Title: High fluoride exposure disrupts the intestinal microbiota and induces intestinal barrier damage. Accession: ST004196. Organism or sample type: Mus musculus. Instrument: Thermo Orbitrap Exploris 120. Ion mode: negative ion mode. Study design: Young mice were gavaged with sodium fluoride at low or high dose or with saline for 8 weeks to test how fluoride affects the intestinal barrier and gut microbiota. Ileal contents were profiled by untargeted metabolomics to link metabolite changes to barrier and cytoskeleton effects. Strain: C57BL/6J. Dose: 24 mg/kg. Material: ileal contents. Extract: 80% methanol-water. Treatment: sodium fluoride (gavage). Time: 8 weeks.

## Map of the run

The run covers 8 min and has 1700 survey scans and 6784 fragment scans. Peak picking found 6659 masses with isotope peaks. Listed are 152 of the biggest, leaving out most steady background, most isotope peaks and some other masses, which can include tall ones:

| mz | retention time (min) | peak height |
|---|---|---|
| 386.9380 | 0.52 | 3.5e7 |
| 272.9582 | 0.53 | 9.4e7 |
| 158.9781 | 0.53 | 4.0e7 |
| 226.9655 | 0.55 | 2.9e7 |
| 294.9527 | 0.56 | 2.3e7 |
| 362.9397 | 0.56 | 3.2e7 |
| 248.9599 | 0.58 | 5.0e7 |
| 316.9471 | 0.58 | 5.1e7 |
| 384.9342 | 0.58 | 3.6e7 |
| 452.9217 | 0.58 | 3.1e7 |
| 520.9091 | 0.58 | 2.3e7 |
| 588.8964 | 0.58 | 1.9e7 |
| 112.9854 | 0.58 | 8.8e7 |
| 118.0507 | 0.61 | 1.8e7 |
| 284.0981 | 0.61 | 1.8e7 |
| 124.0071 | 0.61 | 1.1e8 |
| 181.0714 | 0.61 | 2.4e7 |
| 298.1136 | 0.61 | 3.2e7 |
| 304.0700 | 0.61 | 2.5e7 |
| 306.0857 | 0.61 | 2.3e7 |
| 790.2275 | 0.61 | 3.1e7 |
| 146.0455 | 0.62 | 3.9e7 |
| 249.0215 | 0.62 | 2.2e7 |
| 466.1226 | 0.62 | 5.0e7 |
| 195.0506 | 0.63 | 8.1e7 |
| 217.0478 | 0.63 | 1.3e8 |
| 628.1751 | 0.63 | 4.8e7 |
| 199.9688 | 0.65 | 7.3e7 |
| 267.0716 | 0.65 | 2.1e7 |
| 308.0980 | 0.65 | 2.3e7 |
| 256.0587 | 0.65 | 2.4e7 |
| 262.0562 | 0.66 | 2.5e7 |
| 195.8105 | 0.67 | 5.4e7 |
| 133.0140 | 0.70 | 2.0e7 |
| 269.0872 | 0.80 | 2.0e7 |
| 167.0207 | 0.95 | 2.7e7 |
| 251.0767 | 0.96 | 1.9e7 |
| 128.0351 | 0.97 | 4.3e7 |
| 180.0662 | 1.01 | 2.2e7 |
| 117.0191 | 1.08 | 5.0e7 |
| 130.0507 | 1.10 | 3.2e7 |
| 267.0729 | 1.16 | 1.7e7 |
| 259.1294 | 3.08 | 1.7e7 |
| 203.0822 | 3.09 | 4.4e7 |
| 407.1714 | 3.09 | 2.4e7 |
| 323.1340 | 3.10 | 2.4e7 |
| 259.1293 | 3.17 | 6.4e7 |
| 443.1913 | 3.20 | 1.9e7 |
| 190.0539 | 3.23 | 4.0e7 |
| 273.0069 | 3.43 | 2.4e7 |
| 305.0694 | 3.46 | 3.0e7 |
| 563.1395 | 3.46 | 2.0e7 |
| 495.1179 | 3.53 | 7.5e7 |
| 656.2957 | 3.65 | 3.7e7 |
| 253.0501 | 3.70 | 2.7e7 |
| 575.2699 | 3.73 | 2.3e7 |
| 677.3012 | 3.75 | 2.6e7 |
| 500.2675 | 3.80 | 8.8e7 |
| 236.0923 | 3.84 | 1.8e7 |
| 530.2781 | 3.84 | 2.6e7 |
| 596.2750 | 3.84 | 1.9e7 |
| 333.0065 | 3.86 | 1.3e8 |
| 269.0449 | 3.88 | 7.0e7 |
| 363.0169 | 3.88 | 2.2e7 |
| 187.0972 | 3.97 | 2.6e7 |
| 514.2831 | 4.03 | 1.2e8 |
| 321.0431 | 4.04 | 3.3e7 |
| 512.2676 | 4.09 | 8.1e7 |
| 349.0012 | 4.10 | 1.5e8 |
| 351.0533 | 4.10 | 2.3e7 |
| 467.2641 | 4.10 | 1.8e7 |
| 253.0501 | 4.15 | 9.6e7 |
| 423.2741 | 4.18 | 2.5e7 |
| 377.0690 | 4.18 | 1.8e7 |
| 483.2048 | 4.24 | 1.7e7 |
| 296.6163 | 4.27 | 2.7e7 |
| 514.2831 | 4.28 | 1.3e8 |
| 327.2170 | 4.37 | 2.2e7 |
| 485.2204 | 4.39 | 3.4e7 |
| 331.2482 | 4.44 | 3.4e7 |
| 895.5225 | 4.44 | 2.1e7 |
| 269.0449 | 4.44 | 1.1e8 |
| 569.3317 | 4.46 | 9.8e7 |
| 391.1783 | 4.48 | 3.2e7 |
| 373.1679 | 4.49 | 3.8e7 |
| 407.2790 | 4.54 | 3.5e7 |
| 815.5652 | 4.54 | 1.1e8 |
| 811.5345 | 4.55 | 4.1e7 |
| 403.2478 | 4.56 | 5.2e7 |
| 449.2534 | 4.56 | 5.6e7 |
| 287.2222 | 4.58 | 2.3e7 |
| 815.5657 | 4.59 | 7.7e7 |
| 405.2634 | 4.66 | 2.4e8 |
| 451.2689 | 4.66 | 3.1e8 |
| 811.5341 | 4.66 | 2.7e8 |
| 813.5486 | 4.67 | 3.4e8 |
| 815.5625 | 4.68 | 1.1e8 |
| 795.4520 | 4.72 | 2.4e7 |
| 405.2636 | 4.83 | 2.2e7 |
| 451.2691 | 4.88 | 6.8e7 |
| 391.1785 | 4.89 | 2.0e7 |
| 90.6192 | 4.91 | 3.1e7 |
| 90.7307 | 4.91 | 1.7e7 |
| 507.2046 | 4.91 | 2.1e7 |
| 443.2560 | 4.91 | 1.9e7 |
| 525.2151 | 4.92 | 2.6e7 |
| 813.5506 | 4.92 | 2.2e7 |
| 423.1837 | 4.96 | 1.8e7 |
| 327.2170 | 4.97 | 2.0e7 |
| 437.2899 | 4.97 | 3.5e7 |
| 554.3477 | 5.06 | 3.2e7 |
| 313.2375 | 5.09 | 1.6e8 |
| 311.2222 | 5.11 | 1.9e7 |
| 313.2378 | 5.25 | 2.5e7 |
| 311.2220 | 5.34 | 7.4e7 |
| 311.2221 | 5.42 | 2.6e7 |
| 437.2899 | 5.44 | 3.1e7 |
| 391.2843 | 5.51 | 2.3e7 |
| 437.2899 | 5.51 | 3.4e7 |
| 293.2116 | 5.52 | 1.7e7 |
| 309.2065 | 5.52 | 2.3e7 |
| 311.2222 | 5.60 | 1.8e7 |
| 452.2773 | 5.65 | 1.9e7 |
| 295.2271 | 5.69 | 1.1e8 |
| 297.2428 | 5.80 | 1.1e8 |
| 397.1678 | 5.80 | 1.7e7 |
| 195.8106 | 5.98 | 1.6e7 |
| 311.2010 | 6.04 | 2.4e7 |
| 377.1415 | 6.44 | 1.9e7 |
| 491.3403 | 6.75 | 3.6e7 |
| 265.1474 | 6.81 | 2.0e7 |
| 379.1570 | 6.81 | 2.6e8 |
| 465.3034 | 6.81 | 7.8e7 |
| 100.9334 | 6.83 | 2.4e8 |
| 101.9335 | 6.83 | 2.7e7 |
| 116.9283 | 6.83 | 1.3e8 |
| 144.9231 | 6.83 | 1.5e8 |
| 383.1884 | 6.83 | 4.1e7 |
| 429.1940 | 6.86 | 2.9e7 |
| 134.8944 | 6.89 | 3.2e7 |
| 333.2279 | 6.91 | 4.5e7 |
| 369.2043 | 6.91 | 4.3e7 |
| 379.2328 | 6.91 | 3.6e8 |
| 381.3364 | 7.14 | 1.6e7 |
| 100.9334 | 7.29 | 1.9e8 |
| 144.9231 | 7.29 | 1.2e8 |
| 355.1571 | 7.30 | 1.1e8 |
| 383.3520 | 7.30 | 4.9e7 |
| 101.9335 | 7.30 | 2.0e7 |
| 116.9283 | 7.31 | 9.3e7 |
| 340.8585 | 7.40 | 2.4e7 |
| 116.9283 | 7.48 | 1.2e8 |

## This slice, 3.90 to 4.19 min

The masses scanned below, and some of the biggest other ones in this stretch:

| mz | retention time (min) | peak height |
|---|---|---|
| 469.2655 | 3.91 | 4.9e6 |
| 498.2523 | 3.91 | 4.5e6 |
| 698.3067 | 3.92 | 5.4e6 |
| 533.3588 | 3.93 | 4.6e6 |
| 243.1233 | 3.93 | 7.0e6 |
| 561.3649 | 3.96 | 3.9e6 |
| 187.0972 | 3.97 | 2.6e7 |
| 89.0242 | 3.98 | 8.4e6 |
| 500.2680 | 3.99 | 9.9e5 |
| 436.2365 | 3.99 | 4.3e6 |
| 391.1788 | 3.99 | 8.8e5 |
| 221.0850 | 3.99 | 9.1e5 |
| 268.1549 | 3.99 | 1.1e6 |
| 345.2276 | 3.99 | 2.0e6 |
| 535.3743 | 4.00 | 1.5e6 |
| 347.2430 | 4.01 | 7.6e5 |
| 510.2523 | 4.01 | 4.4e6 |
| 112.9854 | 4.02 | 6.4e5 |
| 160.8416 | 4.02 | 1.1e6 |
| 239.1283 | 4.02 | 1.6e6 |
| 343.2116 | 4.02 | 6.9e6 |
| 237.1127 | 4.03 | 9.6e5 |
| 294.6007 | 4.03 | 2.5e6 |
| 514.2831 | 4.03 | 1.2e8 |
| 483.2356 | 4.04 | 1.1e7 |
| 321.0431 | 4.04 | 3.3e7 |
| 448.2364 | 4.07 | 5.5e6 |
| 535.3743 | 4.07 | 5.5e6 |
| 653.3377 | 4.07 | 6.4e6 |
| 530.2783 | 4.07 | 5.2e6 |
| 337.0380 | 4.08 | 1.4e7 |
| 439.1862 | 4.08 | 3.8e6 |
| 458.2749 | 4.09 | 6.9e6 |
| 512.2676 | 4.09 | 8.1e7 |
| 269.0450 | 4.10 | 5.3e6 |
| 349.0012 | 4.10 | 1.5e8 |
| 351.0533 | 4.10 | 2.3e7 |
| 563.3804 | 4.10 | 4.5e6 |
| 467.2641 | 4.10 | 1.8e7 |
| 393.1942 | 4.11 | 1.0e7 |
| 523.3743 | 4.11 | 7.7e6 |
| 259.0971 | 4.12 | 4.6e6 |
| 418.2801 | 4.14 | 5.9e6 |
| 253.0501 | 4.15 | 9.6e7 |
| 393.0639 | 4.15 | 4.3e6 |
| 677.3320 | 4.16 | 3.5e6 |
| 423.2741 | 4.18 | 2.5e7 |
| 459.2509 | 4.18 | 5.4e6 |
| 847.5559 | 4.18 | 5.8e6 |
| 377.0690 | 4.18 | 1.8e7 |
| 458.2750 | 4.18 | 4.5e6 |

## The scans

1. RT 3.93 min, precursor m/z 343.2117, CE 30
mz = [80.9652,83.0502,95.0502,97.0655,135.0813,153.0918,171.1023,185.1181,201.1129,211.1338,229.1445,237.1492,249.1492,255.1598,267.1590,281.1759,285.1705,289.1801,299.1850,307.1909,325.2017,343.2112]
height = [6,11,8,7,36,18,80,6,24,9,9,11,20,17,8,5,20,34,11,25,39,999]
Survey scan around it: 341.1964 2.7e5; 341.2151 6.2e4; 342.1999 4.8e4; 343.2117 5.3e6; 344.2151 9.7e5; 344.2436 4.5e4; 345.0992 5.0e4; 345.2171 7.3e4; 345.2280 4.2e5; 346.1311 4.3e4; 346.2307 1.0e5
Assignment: Composition C18H31O6-; not identified further. (p = 1.00). Likely class: Fatty Acyls.
Fragment ions: 343.2112 = C18H31O6- precursor; 325.2017 = C18H29O5-; 307.1909 = C18H27O4-; 299.1850 = C16H27O5-; 289.1801 = C18H25O3-; 285.1705 = C15H25O5-; 281.1759 = C16H25O4-; 267.1590 = C15H23O4-; 255.1598 = C14H23O4-; 249.1492 = C15H21O3-; 237.1492 = C14H21O3-; 229.1445 = C12H21O4-; 211.1338 = C12H19O3-; 201.1129 = C10H17O4-; 185.1181 = C10H17O3-; 171.1023 = C9H15O3-; 153.0918 = C9H13O2-; 135.0813 = C9H11O-; 97.0655 = C6H9O-; 95.0502 = C6H7O-; 83.0502 = C5H7O-

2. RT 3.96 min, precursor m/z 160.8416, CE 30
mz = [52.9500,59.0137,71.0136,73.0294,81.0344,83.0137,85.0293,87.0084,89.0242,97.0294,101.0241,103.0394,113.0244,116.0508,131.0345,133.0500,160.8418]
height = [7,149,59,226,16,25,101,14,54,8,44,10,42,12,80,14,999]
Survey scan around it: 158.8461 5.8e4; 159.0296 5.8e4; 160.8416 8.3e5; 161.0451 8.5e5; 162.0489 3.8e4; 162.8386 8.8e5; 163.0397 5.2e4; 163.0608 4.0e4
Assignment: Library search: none. No formula scored well. The spectrum may be mixed.

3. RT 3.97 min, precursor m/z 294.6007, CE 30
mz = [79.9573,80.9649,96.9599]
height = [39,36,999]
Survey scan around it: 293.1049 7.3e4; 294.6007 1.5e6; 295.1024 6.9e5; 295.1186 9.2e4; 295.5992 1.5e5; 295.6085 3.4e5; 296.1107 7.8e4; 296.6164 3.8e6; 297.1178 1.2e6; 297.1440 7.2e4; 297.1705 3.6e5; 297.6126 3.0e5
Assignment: Likely inorganic or metal-containing ion. This scan alone may not settle the call. (p = 0.78)

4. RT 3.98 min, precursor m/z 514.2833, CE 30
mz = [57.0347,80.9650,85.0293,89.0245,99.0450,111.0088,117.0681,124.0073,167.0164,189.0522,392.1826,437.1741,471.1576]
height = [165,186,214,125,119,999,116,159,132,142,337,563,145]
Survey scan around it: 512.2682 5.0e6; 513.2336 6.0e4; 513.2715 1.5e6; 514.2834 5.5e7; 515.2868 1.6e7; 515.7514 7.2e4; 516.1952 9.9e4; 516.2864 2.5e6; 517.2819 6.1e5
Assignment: Ion formula probably C26H44NO7S-. (p = 0.80).
Fragment ions: 167.0164 = C8H7O2S-; 124.0073 = C2H6NO3S-; 111.0088 = C5H3O3-; 99.0450 = C5H7O2-; 89.0245 = C3H5O3-; 85.0293 = C4H5O2-; 80.9650 = HO3S-; 57.0347 = C3H5O-
Candidates for C26H45NO7S [M-H]-, with the chance of each: CC(CCC(=O)NCCS(=O)(=O)O)C1CCC2C3(O)CCC4CC(O)CCC4(C)C3CC(O)C12C (0.07); CC(CCC(=O)NCCS(=O)(=O)O)C1CCC2C3CC(O)C4CC(O)CCC4(C)C3CC(O)C12C (0.06); not listed (0.87)

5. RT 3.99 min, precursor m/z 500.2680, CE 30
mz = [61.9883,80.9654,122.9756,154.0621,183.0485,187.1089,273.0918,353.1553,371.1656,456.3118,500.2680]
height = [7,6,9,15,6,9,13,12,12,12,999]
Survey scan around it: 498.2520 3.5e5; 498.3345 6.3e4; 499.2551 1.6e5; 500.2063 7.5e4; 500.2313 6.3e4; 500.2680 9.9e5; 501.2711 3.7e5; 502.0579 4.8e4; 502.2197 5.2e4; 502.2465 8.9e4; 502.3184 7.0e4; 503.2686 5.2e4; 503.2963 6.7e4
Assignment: Ion formula probably C25H42NO7S-. This scan alone may not settle the call.

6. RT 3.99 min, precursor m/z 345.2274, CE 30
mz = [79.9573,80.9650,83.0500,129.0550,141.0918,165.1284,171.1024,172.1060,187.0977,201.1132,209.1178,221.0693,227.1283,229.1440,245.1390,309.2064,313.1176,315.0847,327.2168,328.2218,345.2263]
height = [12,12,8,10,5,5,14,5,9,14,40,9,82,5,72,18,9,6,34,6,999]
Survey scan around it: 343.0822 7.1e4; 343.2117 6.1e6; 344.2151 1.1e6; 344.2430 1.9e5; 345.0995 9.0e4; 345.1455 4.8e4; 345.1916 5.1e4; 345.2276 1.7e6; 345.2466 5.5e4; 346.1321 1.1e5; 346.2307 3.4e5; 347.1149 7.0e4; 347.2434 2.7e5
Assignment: Tentatively the lipid FA 18:1;O4 (C18H34O6, [M-H]-). (p = 0.58).
Fragment ions: 345.2263 = C18H33O6- precursor; 327.2168 = C18H31O5-; 309.2064 = C18H29O4-; 245.1390 = C12H21O5-; 229.1440 = C12H21O4-; 227.1283 = C12H19O4-; 201.1132 = C10H17O4-; 187.0977 = C9H15O4-; 171.1024 = C9H15O3-; 165.1284 = C11H17O-; 141.0918 = C8H13O2-; 129.0550 = C6H9O3-; 83.0500 = C5H7O-

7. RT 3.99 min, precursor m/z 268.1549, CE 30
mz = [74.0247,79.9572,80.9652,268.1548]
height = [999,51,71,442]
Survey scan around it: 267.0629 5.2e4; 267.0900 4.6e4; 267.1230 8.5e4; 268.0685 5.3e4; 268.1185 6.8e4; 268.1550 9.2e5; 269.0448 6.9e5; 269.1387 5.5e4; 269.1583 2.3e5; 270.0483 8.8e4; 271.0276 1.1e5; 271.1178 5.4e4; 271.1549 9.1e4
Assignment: Ion formula probably C14H22NO4-. (p = 0.81). Likely class: Carboxylic acids and derivatives.
Fragment ions: 268.1548 = C14H22NO4- precursor; 74.0247 = C2H4NO2-

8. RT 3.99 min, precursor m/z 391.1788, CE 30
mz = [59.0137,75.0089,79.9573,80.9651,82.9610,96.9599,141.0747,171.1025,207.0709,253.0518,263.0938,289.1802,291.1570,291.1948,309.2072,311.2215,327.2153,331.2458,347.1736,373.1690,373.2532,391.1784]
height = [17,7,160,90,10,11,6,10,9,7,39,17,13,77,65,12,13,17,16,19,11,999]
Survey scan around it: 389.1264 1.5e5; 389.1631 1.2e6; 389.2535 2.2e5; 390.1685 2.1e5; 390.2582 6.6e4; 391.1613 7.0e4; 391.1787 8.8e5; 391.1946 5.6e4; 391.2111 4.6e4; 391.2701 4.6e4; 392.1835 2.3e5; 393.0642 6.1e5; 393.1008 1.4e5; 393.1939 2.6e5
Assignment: Ion formula probably C18H31O7S-. This ion alone may not settle the call. (p = 0.89).
Fragment ions: 391.1784 = C18H31O7S- precursor; 373.1690 = C18H29O6S-; 311.2215 = C18H31O4-; 309.2072 = C18H29O4-; 289.1802 = C18H25O3-; 171.1025 = C9H15O3-; 96.9599 = HO4S-; 80.9651 = HO3S-; 75.0089 = C2H3O3-; 59.0137 = C2H3O2-

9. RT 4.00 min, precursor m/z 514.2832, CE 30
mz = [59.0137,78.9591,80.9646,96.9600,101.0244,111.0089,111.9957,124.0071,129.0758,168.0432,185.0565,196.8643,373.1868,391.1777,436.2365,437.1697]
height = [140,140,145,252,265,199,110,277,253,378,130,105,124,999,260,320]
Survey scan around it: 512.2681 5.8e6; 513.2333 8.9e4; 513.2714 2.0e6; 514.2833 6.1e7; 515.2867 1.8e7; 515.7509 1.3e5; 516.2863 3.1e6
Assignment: Ion formula probably C26H44NO7S-. (p = 0.79). Likely class: Steroids and steroid derivatives.
Fragment ions: 436.2365 = C20H38NO7S-; 391.1777 = C18H31O7S-; 168.0432 = C8H8O4-•; 124.0071 = C2H6NO3S-; 111.0089 = C5H3O3-; 101.0244 = C4H5O3-; 96.9600 = HO4S-; 80.9646 = HO3S-; 59.0137 = C2H3O2-

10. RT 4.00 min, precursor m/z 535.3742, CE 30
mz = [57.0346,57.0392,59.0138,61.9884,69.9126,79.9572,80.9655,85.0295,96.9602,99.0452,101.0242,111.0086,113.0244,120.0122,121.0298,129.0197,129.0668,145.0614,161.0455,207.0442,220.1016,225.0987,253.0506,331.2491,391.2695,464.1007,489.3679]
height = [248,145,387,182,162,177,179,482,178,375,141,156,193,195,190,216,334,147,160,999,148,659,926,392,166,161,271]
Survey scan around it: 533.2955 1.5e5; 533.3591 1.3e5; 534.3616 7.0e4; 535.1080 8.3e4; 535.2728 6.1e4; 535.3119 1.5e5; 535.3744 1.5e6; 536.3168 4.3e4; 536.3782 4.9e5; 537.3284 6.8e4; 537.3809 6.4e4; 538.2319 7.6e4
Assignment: Ion formula probably C30H51N2O6-. (p = 0.62).
Fragment ions: 489.3679 = C29H49N2O4-; 331.2491 = C18H35O5-; 253.0506 = C15H9O4-; 161.0455 = C6H9O5-; 145.0614 = C5H9N2O3-; 129.0668 = C5H9N2O2-; 129.0197 = C5H5O4-; 121.0298 = C7H5O2-; 113.0244 = C5H5O3-; 111.0086 = C5H3O3-; 101.0242 = C4H5O3-; 99.0452 = C5H7O2-; 85.0295 = C4H5O2-; 59.0138 = C2H3O2-; 57.0346 = C3H5O-

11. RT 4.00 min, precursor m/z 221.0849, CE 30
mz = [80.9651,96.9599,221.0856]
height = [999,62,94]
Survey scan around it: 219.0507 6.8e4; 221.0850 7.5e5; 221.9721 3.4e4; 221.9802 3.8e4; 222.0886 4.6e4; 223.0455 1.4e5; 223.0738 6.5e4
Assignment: Ion C9H17O4S-, likely [M-H]- of C9H18O4S; structure open. (p = 0.83).
Fragment ions: 221.0856 = C9H17O4S- precursor; 96.9599 = HO4S-; 80.9651 = HO3S-

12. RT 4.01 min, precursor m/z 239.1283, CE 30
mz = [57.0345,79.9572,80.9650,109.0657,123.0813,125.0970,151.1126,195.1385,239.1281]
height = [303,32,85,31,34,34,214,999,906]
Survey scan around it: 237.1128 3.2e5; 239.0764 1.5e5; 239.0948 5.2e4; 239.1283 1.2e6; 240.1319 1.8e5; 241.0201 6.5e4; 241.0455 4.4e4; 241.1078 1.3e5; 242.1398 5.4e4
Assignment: Ion C13H19O4-, likely [M-H]- of C13H20O4; structure open. (p = 0.98).
Fragment ions: 239.1281 = C13H19O4- precursor; 195.1385 = C12H19O2-; 151.1126 = C10H15O-; 57.0345 = C3H5O-

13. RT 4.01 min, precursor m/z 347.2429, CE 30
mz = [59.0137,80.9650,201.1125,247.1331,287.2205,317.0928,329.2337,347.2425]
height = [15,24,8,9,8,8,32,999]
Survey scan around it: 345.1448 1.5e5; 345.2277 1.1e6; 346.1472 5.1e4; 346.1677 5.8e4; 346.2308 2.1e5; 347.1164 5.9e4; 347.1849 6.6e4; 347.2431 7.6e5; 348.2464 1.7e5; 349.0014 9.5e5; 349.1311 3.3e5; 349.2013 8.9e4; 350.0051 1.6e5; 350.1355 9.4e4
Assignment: Ion formula probably C18H35O6-.

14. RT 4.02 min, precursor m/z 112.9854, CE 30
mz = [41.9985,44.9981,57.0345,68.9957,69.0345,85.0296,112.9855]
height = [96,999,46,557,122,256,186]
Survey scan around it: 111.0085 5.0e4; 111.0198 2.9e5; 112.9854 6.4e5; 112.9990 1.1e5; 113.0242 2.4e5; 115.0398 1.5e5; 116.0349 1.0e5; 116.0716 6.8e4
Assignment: Ion C2F3O2-, likely [M-H]- of C2HF3O2; structure open. Some main peaks are unassigned, so the spectrum may be mixed.

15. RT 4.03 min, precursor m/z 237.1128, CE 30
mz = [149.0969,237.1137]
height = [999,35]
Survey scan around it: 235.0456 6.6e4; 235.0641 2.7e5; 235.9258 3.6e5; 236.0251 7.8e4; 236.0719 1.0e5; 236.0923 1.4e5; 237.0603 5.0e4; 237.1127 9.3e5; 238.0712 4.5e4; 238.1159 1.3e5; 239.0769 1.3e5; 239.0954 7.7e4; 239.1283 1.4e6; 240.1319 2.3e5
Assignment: Ion C13H17O4-, likely [M-H]- of C13H18O4; structure open. (p = 0.98).
Fragment ions: 237.1137 = C13H17O4- precursor; 149.0969 = C10H13O-
Candidates for C13H18O4 [M-H]-, with the chance of each: C=CC=CC1(C)CC(C(=O)CC(C)O)C(=O)O1 (0.12); not listed (0.88)

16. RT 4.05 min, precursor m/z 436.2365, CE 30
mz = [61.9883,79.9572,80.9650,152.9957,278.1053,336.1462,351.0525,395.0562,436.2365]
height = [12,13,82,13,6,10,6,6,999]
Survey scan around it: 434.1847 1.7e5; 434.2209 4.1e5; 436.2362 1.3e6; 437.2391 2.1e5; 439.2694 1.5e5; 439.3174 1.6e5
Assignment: Ion formula probably C20H38NO7S-. This ion alone may not settle the call. (p = 0.70).
Fragment ions: 436.2365 = C20H38NO7S- precursor; 278.1053 = C11H20NO5S-; 80.9650 = HO3S-

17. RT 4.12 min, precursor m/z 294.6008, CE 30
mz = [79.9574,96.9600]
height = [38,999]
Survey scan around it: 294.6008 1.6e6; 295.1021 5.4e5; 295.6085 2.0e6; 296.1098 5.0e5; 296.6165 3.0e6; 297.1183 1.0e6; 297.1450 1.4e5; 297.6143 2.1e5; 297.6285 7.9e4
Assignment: Likely inorganic or metal-containing ion. This scan alone may not settle the call. (p = 0.78)

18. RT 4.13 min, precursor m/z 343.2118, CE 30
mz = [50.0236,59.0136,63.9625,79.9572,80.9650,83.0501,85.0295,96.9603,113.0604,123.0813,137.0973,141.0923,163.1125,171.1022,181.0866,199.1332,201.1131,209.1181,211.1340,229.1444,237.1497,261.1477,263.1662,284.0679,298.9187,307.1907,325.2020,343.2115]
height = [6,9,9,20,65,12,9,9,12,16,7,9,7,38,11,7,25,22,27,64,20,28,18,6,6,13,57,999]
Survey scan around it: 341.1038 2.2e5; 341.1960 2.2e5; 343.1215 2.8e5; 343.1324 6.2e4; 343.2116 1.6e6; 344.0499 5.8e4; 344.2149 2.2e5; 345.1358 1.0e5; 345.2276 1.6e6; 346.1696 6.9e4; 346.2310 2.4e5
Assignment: Composition C18H31O6-; not identified further. (p = 1.00).
Fragment ions: 343.2115 = C18H31O6- precursor; 325.2020 = C18H29O5-; 307.1907 = C18H27O4-; 237.1497 = C14H21O3-; 229.1444 = C12H21O4-; 211.1340 = C12H19O3-; 209.1181 = C12H17O3-; 201.1131 = C10H17O4-; 199.1332 = C11H19O3-; 181.0866 = C10H13O3-; 171.1022 = C9H15O3-; 163.1125 = C11H15O-; 141.0923 = C8H13O2-; 137.0973 = C9H13O-; 123.0813 = C8H11O-; 113.0604 = C6H9O2-; 85.0295 = C4H5O2-; 83.0501 = C5H7O-; 59.0136 = C2H3O2-

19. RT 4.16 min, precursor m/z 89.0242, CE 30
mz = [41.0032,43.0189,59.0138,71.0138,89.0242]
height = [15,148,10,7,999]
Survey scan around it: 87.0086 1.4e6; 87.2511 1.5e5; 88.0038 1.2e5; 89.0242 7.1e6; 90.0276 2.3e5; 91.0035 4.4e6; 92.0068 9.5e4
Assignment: Composition C3H5O3-; not identified further. (p = 1.00).
Fragment ions: 89.0242 = C3H5O3- precursor; 71.0138 = C3H3O2-; 59.0138 = C2H3O2-; 43.0189 = C2H3O-; 41.0032 = C2HO-

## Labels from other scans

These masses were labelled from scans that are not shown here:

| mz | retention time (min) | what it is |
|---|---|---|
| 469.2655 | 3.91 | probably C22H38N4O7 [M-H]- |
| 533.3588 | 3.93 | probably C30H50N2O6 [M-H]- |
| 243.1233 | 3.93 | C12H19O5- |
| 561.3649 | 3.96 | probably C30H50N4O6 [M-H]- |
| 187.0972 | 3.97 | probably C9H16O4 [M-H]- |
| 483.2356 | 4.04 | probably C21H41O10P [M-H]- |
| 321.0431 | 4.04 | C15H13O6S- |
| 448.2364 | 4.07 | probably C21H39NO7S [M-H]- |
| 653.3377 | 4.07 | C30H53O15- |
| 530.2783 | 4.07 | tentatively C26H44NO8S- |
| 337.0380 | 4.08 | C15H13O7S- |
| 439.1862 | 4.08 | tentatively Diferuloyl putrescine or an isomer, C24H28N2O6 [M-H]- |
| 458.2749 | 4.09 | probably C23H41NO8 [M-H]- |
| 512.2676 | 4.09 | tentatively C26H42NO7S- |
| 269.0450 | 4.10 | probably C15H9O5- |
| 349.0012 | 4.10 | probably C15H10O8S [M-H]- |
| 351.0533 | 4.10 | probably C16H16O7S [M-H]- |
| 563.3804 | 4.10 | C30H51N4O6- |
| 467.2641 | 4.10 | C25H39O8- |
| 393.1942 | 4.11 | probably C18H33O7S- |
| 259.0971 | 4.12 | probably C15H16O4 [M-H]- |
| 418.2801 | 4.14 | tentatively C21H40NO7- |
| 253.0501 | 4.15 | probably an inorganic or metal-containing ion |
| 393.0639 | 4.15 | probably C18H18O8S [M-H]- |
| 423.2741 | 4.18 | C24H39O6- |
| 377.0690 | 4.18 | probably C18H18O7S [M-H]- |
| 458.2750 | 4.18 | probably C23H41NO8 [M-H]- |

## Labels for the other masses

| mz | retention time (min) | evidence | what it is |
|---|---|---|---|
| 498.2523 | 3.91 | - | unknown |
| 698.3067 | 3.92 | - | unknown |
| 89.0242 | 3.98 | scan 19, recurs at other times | C3H5O3- (perhaps background, or a peak's tail) |
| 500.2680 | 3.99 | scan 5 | tentatively C25H42NO7S- |
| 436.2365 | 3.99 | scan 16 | tentatively C20H38NO7S- |
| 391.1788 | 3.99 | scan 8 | tentatively C18H31O7S- |
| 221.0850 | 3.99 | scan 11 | probably C9H18O4S [M-H]- |
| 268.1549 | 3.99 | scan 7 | tentatively C14H22NO4- |
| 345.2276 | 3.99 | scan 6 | tentatively FA 18:1;O4, C18H34O6 [M-H]- |
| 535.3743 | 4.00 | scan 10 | tentatively C30H51N2O6- |
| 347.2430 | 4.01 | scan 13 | tentatively C18H35O6- |
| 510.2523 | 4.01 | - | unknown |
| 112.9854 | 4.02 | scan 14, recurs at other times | probably C2HF3O2 [M-H]- (the spectrum may be mixed) (perhaps background, or a peak's tail) |
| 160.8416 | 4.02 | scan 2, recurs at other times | unknown (perhaps background, or a peak's tail) |
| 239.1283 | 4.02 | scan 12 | probably C13H20O4 [M-H]- |
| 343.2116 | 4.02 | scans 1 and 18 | C18H31O6- |
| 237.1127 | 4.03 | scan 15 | probably C13H18O4 [M-H]- |
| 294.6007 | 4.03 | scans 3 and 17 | probably an inorganic or metal-containing ion |
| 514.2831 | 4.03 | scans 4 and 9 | tentatively C26H44NO7S- |
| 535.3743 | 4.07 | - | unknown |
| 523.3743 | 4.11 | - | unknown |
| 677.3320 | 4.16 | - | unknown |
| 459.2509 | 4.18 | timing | probably [M+Cl]- of the molecule that gives 423.2741 (C24H40O6) |
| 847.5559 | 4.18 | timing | probably [2M-H]- of the molecule that gives 423.2741 (C24H40O6) |

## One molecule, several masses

- At 4.18 min, 3 masses probably come from one molecule, C24H40O6: 423.2741 [M-H]-, 459.2509 [M+Cl]- and 847.5559 [2M-H]-.